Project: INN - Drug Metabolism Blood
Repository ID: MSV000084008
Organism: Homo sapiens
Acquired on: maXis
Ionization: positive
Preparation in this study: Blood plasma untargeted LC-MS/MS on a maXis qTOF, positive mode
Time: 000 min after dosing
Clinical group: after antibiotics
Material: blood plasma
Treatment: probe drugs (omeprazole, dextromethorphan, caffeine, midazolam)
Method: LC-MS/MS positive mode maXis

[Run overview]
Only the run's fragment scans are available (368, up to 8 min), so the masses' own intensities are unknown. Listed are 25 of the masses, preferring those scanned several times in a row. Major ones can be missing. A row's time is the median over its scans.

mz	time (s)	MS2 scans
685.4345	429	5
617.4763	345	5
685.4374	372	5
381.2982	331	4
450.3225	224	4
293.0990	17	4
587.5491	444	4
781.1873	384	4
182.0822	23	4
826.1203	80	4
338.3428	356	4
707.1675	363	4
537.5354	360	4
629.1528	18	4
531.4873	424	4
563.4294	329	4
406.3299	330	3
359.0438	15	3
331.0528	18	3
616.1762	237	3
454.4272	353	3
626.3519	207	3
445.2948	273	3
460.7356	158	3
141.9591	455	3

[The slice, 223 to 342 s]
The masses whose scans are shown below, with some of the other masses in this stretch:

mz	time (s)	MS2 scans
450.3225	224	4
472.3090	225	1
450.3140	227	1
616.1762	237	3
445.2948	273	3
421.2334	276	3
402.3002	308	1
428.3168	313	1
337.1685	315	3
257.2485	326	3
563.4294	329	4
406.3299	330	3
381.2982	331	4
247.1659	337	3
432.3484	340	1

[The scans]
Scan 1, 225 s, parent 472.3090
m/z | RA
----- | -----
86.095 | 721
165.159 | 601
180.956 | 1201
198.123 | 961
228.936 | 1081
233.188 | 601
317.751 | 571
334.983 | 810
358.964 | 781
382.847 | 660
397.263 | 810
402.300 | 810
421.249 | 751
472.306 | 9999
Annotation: Tentative composition C26H43NNaO5+. Another ion of the same compound would help confirm this.

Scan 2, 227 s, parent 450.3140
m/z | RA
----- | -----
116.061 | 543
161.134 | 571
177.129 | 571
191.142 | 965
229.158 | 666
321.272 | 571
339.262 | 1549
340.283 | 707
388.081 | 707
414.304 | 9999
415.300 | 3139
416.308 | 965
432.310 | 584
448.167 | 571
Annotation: Tentative composition C33H40N+. May be an in-source fragment. Much of the strong signal is not assigned to this ion.

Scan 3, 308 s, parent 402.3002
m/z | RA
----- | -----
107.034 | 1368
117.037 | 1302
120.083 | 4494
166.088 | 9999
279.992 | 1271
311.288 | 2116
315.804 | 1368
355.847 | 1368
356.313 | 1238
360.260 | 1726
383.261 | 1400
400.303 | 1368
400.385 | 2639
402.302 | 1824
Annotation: C25H40NO3+; most likely C25H39NO3 as [M+H]+. No structure assigned. Much of the strong signal is not assigned to this ion.

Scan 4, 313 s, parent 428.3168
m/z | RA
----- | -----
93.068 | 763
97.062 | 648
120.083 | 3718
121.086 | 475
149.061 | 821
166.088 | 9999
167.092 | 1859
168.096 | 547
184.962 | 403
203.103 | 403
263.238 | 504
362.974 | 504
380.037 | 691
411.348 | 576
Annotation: A weak lead: FA 18:2 amide of phenylalanine, C27H41NO3, [M+H]+. This scan alone may not settle the call. Estimated probability 0.69.
Annotated peaks:
263.238 C18H31O+
166.088 C9H12NO2+
149.061 C9H9O2+

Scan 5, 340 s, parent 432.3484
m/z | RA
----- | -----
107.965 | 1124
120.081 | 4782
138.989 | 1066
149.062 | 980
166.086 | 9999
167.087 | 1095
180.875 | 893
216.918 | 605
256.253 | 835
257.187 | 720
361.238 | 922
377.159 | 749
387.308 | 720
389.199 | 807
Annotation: Ion formula C27H46NO3+; adduct and structure open. This scan alone may not settle the call. Estimated probability 0.92.
Annotated peaks:
166.086 C9H12NO2+
120.081 C8H10N+

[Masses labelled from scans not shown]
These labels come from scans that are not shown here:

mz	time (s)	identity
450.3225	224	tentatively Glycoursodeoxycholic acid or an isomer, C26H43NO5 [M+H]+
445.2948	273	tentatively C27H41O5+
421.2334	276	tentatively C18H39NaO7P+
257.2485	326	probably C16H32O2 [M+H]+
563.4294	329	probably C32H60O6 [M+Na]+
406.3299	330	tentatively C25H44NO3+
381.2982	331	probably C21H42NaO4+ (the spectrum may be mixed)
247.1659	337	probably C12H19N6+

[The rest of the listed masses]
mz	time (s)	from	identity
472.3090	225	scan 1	tentatively C26H43NNaO5+
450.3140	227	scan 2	tentatively C33H40N+ (the spectrum may be mixed)
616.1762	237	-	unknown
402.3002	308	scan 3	probably C25H39NO3 [M+H]+ (the spectrum may be mixed)
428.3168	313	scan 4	tentatively FA 18:2 amide of phenylalanine, C27H41NO3 [M+H]+
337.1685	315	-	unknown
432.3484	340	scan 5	probably C27H46NO3+